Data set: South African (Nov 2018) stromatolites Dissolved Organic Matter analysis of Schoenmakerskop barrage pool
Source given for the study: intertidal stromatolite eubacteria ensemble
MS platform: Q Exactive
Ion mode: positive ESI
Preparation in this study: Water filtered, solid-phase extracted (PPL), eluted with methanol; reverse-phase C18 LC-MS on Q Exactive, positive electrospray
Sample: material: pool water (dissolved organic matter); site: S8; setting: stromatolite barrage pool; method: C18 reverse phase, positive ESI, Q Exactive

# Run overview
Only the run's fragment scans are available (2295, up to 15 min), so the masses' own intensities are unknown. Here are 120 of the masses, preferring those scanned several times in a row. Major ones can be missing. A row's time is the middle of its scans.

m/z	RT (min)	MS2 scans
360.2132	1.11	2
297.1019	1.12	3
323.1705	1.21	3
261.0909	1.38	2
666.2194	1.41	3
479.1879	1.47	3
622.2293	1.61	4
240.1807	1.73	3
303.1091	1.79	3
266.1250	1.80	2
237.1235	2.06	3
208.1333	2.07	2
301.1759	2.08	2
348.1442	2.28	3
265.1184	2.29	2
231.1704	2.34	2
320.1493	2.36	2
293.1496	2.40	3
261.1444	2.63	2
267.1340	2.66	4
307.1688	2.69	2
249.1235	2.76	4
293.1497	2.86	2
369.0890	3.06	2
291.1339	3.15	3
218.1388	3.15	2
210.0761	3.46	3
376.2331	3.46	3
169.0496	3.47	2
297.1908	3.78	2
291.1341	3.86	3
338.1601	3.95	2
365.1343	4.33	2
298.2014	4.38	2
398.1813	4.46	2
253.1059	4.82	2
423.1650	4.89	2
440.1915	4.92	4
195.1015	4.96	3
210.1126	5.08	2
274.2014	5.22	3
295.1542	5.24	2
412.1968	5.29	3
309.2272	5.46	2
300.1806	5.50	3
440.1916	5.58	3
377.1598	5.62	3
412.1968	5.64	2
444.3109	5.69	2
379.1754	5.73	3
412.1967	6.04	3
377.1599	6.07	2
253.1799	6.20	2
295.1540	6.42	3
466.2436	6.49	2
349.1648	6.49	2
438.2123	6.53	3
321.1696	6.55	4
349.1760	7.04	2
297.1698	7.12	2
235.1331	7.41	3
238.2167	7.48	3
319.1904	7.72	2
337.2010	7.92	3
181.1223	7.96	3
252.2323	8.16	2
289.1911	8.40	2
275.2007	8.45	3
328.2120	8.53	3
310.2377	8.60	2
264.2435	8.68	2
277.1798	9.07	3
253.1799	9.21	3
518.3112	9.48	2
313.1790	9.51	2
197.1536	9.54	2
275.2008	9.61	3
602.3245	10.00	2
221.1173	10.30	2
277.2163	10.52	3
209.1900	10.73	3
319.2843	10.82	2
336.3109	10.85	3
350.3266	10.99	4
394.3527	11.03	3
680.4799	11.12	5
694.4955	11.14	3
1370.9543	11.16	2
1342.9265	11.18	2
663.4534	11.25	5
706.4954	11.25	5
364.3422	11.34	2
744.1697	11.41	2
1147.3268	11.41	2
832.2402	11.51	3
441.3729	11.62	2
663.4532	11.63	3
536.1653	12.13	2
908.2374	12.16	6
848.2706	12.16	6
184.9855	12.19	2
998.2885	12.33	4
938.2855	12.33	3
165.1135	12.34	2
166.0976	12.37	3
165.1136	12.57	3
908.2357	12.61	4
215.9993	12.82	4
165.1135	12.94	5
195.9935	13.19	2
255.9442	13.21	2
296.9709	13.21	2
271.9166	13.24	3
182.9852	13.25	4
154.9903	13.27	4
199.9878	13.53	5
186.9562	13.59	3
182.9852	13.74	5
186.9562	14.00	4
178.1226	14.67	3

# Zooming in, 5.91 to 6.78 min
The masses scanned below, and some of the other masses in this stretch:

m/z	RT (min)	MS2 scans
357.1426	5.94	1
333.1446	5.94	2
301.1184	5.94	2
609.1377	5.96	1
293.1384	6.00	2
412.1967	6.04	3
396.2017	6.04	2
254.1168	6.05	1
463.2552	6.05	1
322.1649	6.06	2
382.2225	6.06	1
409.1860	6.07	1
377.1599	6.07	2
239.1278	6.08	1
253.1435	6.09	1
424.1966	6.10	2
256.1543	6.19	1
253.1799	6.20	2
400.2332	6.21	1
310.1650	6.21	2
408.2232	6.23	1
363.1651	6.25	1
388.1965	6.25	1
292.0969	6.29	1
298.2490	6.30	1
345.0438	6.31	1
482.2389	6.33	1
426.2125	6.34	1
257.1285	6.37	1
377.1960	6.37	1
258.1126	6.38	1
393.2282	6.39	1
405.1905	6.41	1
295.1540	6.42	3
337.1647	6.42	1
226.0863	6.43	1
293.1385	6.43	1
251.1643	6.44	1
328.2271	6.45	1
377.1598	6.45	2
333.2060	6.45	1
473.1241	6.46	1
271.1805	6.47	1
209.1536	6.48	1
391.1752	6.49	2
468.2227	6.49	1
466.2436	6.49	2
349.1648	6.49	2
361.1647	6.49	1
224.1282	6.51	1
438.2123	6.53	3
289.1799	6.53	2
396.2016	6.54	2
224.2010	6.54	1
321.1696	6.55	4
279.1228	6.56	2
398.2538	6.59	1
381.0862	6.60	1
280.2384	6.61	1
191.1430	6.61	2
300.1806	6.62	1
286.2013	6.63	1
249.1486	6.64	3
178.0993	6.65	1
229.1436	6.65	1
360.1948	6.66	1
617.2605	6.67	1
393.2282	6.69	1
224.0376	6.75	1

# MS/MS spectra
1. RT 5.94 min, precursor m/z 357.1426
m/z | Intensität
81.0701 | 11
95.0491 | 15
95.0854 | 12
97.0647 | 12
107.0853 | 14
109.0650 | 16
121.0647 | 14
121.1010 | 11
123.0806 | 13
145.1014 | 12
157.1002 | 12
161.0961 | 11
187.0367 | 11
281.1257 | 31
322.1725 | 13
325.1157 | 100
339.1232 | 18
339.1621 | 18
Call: Losses from the precursor: CH4O to 325.1157. Fragments with one fitting formula: 145.1014 C11H13+, 121.0647 C8H9O+, 109.0650 C7H9O+, 107.0853 C8H11+, 97.0647 C6H9O+, 95.0854 C7H11+, 95.0491 C6H7O+, 81.0701 C6H9+.

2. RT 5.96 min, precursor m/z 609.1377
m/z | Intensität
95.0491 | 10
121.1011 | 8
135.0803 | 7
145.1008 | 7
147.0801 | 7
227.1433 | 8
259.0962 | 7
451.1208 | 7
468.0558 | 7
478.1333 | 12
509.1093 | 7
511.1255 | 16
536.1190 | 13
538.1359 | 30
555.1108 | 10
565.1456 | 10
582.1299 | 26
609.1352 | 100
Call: Fragments with one fitting formula: 145.1008 C11H13+, 95.0491 C6H7O+.

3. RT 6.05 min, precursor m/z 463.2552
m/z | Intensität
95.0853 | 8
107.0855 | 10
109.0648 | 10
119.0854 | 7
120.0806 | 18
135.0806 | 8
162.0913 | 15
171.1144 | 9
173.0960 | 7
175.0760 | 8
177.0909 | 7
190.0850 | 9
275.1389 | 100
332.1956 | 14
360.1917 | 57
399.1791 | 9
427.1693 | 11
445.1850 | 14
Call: Likely formula C23H34N4O6 ([M+H]+, ion C23H35N4O6+). Estimated probability 0.93.
Peak formulas, by exact mass: 360.1917 C19H26N3O4+; 332.1956 C18H26N3O3+; 275.1389 C15H19N2O3+; 177.0909 C11H13O2+; 175.0760 C11H11O2+; 173.0960 C12H13O+; 162.0913 C10H12NO+; 120.0806 C8H10N+; 119.0854 C9H11+; 109.0648 C7H9O+; 107.0855 C8H11+; 95.0853 C7H11+

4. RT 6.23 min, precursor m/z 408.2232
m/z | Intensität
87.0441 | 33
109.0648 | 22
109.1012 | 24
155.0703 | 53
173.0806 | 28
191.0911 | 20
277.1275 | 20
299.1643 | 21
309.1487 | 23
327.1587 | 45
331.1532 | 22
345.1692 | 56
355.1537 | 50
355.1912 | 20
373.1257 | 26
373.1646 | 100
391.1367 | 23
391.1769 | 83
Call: Ion formula C18H34NO9+; adduct and structure open. This scan alone may not settle the call. Some main peaks are unassigned, so the spectrum may be mixed.

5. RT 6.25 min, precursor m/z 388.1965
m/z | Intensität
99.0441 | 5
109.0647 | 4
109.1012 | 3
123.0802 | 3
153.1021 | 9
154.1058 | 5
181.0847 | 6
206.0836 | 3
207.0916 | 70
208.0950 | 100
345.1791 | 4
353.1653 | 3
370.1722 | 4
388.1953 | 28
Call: Best ion formula, uncertain: C18H30NO8+. This spectrum alone may not be enough to confirm it. Estimated probability 0.63.
Peak formulas, by exact mass: 388.1953 C18H30NO8+ precursor; 99.0441 C5H7O2+

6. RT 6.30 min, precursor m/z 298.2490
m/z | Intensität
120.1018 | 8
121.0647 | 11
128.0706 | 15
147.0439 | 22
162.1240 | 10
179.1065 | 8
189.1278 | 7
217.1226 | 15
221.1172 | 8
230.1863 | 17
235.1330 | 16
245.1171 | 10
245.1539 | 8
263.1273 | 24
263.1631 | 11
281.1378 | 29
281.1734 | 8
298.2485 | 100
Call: Losses from the precursor: C5H8 to 230.1863. Fragments with one fitting formula: 162.1240 C6H16N3O2+, 128.0706 C6H10NO2+, 120.1018 C5H14NO2+.

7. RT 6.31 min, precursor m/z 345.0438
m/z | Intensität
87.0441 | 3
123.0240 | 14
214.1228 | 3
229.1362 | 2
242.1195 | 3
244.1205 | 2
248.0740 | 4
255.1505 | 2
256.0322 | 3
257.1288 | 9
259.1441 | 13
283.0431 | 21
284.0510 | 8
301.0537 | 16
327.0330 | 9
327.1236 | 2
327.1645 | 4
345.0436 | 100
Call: Best ion formula, uncertain: C17H11ClFN2O3+. This scan alone may not settle the call. Estimated probability 0.72.
Peak formulas, by exact mass: 345.0436 C17H11ClFN2O3+ precursor; 327.0330 C17H9ClFN2O2+; 301.0537 C16H11ClFN2O+; 284.0510 C16H10ClFN2+•; 283.0431 C16H9ClFN2+; 256.0322 C15H8ClFN+; 248.0740 C16H9FN2+•; 123.0240 C7H4FO+

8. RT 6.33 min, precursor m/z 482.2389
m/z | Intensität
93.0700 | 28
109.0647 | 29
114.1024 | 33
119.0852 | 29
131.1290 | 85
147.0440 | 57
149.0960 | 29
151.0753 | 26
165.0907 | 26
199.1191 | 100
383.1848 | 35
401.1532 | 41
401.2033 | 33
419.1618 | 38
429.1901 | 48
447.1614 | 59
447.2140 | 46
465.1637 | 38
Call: Fragments with one fitting formula: 149.0960 C10H13O+, 131.1290 C5H15N4+, 119.0852 C9H11+, 114.1024 C5H12N3+, 109.0647 C7H9O+, 93.0700 C7H9+.

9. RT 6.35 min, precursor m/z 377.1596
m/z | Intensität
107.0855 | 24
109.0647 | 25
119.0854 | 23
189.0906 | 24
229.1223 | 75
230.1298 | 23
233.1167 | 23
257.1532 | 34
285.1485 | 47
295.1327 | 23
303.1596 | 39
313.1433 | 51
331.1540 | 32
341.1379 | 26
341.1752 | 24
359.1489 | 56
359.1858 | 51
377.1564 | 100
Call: Likely formula C20H24O7 ([M+H]+, ion C20H25O7+). Estimated probability 0.73.
Peak formulas, by exact mass: 377.1564 C20H25O7+ precursor; 359.1489 C20H23O6+; 341.1379 C20H21O5+; 331.1540 C19H23O5+; 313.1433 C19H21O4+; 303.1596 C18H23O4+; 295.1327 C19H19O3+; 285.1485 C18H21O3+; 257.1532 C17H21O2+; 233.1167 C14H17O3+; 230.1298 C15H18O2+•; 229.1223 C15H17O2+; 189.0906 C12H13O2+; 119.0854 C9H11+; 109.0647 C7H9O+; 107.0855 C8H11+

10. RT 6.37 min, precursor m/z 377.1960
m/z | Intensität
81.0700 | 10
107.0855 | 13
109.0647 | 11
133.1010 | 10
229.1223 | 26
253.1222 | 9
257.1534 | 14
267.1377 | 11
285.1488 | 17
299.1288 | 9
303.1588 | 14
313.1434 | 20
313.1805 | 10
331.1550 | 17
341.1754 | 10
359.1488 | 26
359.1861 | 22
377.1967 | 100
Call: Likely formula C21H28O6 ([M+H]+, ion C21H29O6+). Estimated probability 0.78.
Peak formulas, by exact mass: 377.1967 C21H29O6+ precursor; 359.1861 C21H27O5+; 341.1754 C21H25O4+; 331.1550 C19H23O5+; 313.1805 C20H25O3+; 313.1434 C19H21O4+; 303.1588 C18H23O4+; 285.1488 C18H21O3+; 267.1377 C18H19O2+; 257.1534 C17H21O2+; 229.1223 C15H17O2+; 109.0647 C7H9O+; 107.0855 C8H11+; 81.0700 C6H9+

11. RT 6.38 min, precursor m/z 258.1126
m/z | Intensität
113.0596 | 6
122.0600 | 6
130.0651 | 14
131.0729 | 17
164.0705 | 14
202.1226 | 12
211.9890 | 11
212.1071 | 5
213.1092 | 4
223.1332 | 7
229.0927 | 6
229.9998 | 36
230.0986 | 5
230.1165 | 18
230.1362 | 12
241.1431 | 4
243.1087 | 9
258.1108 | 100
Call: Losses from the precursor: CO to 230.1165, CH2O2 to 212.1071. Fragments with one fitting formula: 130.0651 C9H8N+, 122.0600 C7H8NO+, 113.0596 C6H9O2+.

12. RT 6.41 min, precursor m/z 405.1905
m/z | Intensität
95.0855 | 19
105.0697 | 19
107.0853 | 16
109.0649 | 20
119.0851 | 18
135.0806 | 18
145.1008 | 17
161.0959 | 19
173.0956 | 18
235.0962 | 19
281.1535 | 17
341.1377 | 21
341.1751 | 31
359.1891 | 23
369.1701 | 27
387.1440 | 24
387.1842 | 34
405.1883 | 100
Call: Likely formula C22H28O7 ([M+H]+, ion C22H29O7+). Estimated probability 0.87.
Peak formulas, by exact mass: 405.1883 C22H29O7+ precursor; 369.1701 C22H25O5+; 341.1751 C21H25O4+; 341.1377 C20H21O5+; 281.1535 C19H21O2+; 235.0962 C13H15O4+; 173.0956 C12H13O+; 161.0959 C11H13O+; 145.1008 C11H13+; 119.0851 C9H11+; 109.0649 C7H9O+; 107.0853 C8H11+; 105.0697 C8H9+; 95.0855 C7H11+

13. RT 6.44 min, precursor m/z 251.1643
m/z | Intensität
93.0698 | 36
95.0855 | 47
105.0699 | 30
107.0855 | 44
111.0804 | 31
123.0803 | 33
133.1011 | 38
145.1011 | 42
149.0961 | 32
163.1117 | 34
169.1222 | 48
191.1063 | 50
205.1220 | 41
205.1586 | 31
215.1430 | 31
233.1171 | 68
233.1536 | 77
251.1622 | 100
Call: Losses from the precursor: H2O to 233.1536, 2 H2O to 215.1430, CH2O2 to 205.1586, C2H6O to 205.1220. Fragments with one fitting formula: 169.1222 C10H17O2+, 163.1117 C11H15O+, 149.0961 C10H13O+, 145.1011 C11H13+, 111.0804 C7H11O+, 107.0855 C8H11+, 105.0699 C8H9+, 95.0855 C7H11+, 93.0698 C7H9+.

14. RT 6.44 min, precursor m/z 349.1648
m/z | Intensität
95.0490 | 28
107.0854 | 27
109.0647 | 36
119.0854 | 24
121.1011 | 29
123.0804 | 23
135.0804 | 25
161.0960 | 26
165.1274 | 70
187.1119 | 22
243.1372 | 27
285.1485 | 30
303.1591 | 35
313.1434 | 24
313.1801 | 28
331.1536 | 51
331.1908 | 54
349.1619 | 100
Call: Losses from the precursor: H2O to 331.1536, 2 H2O to 313.1434, CH2O2 to 303.1591, CH2O2 + H2O to 285.1485. Fragments with one fitting formula: 165.1274 C11H17O+, 119.0854 C9H11+, 109.0647 C7H9O+, 107.0854 C8H11+, 95.0490 C6H7O+.

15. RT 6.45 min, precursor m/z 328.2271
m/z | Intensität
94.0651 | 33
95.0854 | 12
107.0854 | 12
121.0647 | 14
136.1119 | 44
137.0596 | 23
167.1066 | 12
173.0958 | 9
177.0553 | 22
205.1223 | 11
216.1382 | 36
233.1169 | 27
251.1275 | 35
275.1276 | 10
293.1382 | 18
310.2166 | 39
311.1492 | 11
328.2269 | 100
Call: Likely formula C21H29NO2 ([M+H]+, ion C21H30NO2+). Estimated probability 0.81.
Peak formulas, by exact mass: 328.2269 C21H30NO2+ precursor; 310.2166 C21H28NO+; 216.1382 C14H18NO+; 205.1223 C13H17O2+; 173.0958 C12H13O+; 167.1066 C10H15O2+; 137.0596 C8H9O2+; 136.1119 C9H14N+; 121.0647 C8H9O+; 107.0854 C8H11+; 95.0854 C7H11+; 94.0651 C6H8N+

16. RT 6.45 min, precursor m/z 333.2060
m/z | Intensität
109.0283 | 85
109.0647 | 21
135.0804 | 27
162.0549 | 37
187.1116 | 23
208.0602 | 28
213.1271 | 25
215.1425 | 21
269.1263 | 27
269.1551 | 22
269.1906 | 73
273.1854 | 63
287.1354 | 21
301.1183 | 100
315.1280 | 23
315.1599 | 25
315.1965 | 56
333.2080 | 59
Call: Losses from the precursor: C2H4O2 to 273.1854, CH2O2 + H2O to 269.1906. Fragments with one fitting formula: 109.0647 C7H9O+, 109.0283 C6H5O2+.

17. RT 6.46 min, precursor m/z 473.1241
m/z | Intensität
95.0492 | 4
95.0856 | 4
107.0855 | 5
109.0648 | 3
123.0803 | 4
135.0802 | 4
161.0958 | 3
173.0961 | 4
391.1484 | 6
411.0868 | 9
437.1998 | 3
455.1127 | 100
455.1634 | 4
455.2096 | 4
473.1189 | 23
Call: Formula candidates: C27H21O8+ 0.72; C19H25N2O10S+ 0.11. If C27H21O8+: assigned ions: 455.1127 C27H19O7+, 411.0868 C25H15O6+, 107.0855 C8H11+. Losses from the precursor: H2O to 455.1127.

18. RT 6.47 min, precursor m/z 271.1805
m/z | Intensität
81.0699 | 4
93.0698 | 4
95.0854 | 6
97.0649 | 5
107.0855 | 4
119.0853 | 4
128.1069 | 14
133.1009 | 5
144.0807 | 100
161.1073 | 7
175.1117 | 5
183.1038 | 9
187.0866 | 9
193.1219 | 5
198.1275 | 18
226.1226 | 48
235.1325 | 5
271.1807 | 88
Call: Likely formula C17H22N2O ([M+H]+, ion C17H23N2O+). Estimated probability 0.83. Class: Indoles and derivatives.
Peak formulas, by exact mass: 271.1807 C17H23N2O+ precursor; 226.1226 C15H16NO+; 198.1275 C14H16N+; 187.0866 C11H11N2O+; 175.1117 C12H15O+; 161.1073 C10H13N2+; 144.0807 C10H10N+; 128.1069 C7H14NO+; 97.0649 C6H9O+; 95.0854 C7H11+
Chance of each structure for C17H22N2O [M+H]+: N-[2-(1H-indol-3-yl)ethyl]cyclohexanecarboxamide, O=C(NCCc1c[nH]c2ccccc12)C1CCCCC1 0.19; not listed 0.81

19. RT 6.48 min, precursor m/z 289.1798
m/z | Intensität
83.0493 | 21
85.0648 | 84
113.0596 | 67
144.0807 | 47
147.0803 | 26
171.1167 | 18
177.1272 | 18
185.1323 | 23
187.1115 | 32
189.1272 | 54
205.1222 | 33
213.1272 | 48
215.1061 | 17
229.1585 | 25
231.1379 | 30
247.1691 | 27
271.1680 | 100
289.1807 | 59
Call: Ion formula C18H25O3+; adduct and structure open. Estimated probability 0.99.
Peak formulas, by exact mass: 289.1807 C18H25O3+ precursor; 247.1691 C16H23O2+; 231.1379 C15H19O2+; 229.1585 C16H21O+; 215.1061 C14H15O2+; 213.1272 C15H17O+; 205.1222 C13H17O2+; 189.1272 C13H17O+; 187.1115 C13H15O+; 185.1323 C14H17+; 177.1272 C12H17O+; 171.1167 C13H15+; 147.0803 C10H11O+; 113.0596 C6H9O2+; 85.0648 C5H9O+; 83.0493 C5H7O+

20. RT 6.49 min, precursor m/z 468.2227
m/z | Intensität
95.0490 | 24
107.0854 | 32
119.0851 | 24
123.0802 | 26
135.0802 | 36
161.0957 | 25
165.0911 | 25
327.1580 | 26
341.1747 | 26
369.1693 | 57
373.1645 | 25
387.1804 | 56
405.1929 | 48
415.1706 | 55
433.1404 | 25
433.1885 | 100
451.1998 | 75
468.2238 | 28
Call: Ion formula C23H34NO9+; adduct and structure open. This scan alone may not settle the call. Estimated probability 0.96.
Peak formulas, by exact mass: 468.2238 C23H34NO9+ precursor; 387.1804 C22H27O6+; 373.1645 C21H25O6+; 369.1693 C22H25O5+; 341.1747 C21H25O4+; 327.1580 C20H23O4+; 165.0911 C10H13O2+; 161.0957 C11H13O+; 119.0851 C9H11+; 107.0854 C8H11+; 95.0490 C6H7O+

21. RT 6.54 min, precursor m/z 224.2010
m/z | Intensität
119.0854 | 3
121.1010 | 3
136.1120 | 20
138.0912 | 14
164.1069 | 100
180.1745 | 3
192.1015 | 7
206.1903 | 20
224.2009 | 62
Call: Best ion formula, uncertain: C14H26NO+.

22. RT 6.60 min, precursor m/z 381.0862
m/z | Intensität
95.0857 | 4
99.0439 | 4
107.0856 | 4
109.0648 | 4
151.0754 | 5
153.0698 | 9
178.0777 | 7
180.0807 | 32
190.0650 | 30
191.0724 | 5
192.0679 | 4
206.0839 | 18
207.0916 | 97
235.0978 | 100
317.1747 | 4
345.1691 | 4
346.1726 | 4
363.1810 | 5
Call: Tentatively O=C(O)c1c(Cl)ncn1Cc1ccc(-c2ccccc2-c2nn[nH]n2)cc1 or a related isomer (C18H13ClN6O2, [M+H]+). Estimated probability 0.51.
Peak formulas, by exact mass: 235.0978 C14H11N4+; 207.0916 C14H11N2+; 206.0839 C14H10N2+•; 190.0650 C14H8N+; 180.0807 C13H10N+; 153.0698 C12H9+
Chance of each structure for C18H13ClN6O2 [M+H]+: O=C(O)c1c(Cl)ncn1Cc1ccc(-c2ccccc2-c2nn[nH]n2)cc1 0.18; O=c1[nH]c(=O)n(Cc2ccc(-c3ccccc3-c3nn[nH]n3)cc2)cc1Cl (in silico) 0.03; not listed 0.79

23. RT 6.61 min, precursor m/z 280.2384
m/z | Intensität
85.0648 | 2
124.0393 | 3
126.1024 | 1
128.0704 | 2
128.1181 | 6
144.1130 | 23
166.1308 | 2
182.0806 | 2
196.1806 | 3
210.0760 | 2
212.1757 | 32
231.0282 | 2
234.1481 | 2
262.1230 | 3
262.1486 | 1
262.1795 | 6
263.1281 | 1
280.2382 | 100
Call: Formula candidates: C16H30N3O+ 0.28. Losses from the precursor: C5H8 to 212.1757. Fragments with one fitting formula: 144.1130 C6H14N3O+, 128.1181 C6H14N3+, 85.0648 C5H9O+.

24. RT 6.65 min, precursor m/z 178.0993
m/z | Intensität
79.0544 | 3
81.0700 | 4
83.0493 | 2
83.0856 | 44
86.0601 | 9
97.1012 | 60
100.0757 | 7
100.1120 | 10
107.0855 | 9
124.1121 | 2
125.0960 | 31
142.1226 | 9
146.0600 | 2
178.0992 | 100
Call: Tentatively 8-chlorooctanamide, NC(=O)CCCCCCCCl (C8H16ClNO, [M+H]+). Estimated probability 0.64. Class: Fatty Acyls.
Peak formulas, by exact mass: 178.0992 C8H17ClNO+ precursor; 142.1226 C8H16NO+; 100.1120 C6H14N+; 100.0757 C5H10NO+; 97.1012 C7H13+; 86.0601 C4H8NO+; 83.0856 C6H11+; 81.0700 C6H9+; 79.0544 C6H7+
Chance of each structure for C8H16ClNO [M+H]+: 8-chlorooctanamide, NC(=O)CCCCCCCCl 0.64; not listed 0.36

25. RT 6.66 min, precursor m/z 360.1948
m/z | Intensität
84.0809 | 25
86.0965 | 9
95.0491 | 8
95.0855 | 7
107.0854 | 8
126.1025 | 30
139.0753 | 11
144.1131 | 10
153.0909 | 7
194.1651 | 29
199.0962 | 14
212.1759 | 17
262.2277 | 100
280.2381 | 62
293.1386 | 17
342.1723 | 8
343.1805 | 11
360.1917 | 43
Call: Formula candidates: C16H30N3O4S+ 0.20. Losses from the precursor: SO3 to 280.2381. Fragments with one fitting formula: 144.1131 C6H14N3O+, 139.0753 C8H11O2+, 126.1025 C6H12N3+, 107.0854 C8H11+, 95.0855 C7H11+, 95.0491 C6H7O+, 86.0965 C5H12N+, 84.0809 C5H10N+.

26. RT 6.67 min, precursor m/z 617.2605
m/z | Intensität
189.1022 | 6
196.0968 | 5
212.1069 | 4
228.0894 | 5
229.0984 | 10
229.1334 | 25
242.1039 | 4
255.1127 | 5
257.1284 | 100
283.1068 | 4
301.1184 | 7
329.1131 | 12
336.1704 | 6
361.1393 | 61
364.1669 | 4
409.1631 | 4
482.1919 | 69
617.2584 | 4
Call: Likely formula C33H36N4O8 ([M+H]+, ion C33H37N4O8+). Estimated probability 0.82. Class: Tetrapyrroles and derivatives.
Peak formulas, by exact mass: 617.2584 C33H37N4O8+ precursor; 482.1919 C25H28N3O7+; 361.1393 C18H21N2O6+; 336.1704 C20H22N3O2+; 329.1131 C17H17N2O5+; 301.1184 C16H17N2O4+; 283.1068 C16H15N2O3+; 257.1284 C15H17N2O2+; 255.1127 C15H15N2O2+; 229.1334 C14H17N2O+; 196.0968 C10H14NO3+; 189.1022 C11H13N2O+

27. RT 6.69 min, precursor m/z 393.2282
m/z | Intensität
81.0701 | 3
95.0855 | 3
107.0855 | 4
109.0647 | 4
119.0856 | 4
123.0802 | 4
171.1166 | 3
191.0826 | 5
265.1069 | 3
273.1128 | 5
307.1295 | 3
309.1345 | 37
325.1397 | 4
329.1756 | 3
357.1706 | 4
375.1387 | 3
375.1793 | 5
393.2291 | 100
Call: Fragments with one fitting formula: 171.1166 C13H15+, 119.0856 C9H11+, 109.0647 C7H9O+, 107.0855 C8H11+, 95.0855 C7H11+, 81.0701 C6H9+.

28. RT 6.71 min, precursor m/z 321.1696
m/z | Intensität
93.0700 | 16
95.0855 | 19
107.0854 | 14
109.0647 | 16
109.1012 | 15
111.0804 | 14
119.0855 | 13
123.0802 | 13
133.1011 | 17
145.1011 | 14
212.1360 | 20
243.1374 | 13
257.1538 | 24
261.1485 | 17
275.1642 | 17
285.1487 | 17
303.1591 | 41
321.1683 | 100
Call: Likely formula C18H24O5 ([M+H]+, ion C18H25O5+). Estimated probability 0.72.
Peak formulas, by exact mass: 321.1683 C18H25O5+ precursor; 303.1591 C18H23O4+; 285.1487 C18H21O3+; 275.1642 C17H23O3+; 261.1485 C16H21O3+; 257.1538 C17H21O2+; 243.1374 C16H19O2+; 145.1011 C11H13+; 119.0855 C9H11+; 111.0804 C7H11O+; 109.1012 C8H13+; 109.0647 C7H9O+; 107.0854 C8H11+; 95.0855 C7H11+; 93.0700 C7H9+

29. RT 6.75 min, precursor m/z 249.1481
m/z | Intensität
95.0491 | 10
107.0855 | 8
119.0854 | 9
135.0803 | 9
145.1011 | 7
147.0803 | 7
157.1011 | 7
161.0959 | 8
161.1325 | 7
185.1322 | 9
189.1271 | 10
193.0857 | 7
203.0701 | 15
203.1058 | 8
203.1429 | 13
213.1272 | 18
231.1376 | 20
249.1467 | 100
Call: Losses from the precursor: H2O to 231.1376, 2 H2O to 213.1272, CH2O2 to 203.1429, C2H4O2 to 189.1271. Fragments with one fitting formula: 161.1325 C12H17+, 157.1011 C12H13+, 145.1011 C11H13+, 119.0854 C9H11+, 107.0855 C8H11+, 95.0491 C6H7O+.

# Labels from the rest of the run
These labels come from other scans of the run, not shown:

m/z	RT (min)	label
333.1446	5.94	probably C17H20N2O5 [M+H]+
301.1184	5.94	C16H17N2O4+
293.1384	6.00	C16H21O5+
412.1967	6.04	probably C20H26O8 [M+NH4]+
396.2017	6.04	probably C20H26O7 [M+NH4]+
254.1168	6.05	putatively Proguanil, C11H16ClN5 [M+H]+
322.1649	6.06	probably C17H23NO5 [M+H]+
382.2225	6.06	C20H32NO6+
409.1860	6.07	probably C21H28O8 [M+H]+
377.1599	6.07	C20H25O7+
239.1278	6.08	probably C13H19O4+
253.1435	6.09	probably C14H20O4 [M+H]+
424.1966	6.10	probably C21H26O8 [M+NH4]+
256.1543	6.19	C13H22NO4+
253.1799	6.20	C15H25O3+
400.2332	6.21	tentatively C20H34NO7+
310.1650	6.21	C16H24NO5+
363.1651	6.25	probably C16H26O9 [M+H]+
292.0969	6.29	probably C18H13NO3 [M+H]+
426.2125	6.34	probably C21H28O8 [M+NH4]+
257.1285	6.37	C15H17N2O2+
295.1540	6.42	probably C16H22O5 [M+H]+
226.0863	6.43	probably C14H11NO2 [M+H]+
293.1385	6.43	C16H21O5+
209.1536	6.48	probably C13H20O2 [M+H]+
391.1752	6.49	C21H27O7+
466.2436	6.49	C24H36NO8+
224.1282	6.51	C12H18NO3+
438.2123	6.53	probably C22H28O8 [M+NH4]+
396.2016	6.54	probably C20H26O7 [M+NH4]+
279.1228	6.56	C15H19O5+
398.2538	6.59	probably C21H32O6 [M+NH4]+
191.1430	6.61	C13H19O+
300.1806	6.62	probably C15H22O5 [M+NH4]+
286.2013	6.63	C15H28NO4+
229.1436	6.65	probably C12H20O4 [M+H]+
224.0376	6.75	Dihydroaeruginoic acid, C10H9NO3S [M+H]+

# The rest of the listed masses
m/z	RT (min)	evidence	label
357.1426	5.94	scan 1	not assigned
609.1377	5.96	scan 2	not assigned
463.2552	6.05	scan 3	probably C23H34N4O6 [M+H]+
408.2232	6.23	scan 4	probably C18H34NO9+ (the spectrum may be mixed)
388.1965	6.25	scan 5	tentatively C18H30NO8+
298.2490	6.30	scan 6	not assigned
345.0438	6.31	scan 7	tentatively C17H11ClFN2O3+
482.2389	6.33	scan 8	not assigned
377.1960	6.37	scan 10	probably C21H28O6 [M+H]+
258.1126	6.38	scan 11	not assigned
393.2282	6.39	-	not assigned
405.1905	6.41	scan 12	probably C22H28O7 [M+H]+
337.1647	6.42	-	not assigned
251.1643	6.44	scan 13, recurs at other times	not assigned (perhaps background, or a peak's tail)
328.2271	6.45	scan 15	probably C21H29NO2 [M+H]+
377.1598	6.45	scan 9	probably C20H24O7 [M+H]+
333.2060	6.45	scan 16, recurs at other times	not assigned (perhaps background, or a peak's tail)
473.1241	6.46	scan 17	not assigned
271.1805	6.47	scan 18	probably C17H22N2O [M+H]+
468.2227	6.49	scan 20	probably C23H34NO9+
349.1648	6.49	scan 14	not assigned
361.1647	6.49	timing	probably [M+H-H2O]+ of the molecule that gives 396.2016 (C20H26O7)
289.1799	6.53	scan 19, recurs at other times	C18H25O3+ (perhaps background, or a peak's tail)
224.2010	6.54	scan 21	tentatively C14H26NO+
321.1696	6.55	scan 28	probably C18H24O5 [M+H]+
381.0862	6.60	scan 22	tentatively O=C(O)c1c(Cl)ncn1Cc1ccc(-c2ccccc2-c2nn[nH]n2)cc1 or an isomer, C18H13ClN6O2 [M+H]+
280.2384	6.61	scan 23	not assigned
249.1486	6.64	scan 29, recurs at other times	not assigned (perhaps background, or a peak's tail)
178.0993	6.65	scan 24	tentatively 8-chlorooctanamide, C8H16ClNO [M+H]+
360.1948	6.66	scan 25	not assigned
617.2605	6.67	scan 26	probably C33H36N4O8 [M+H]+
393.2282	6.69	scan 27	not assigned

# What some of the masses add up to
- At 6.54 min, 2 masses probably come from one molecule, C20H26O7: 396.2016 [M+NH4]+ and 361.1647 [M+H-H2O]+.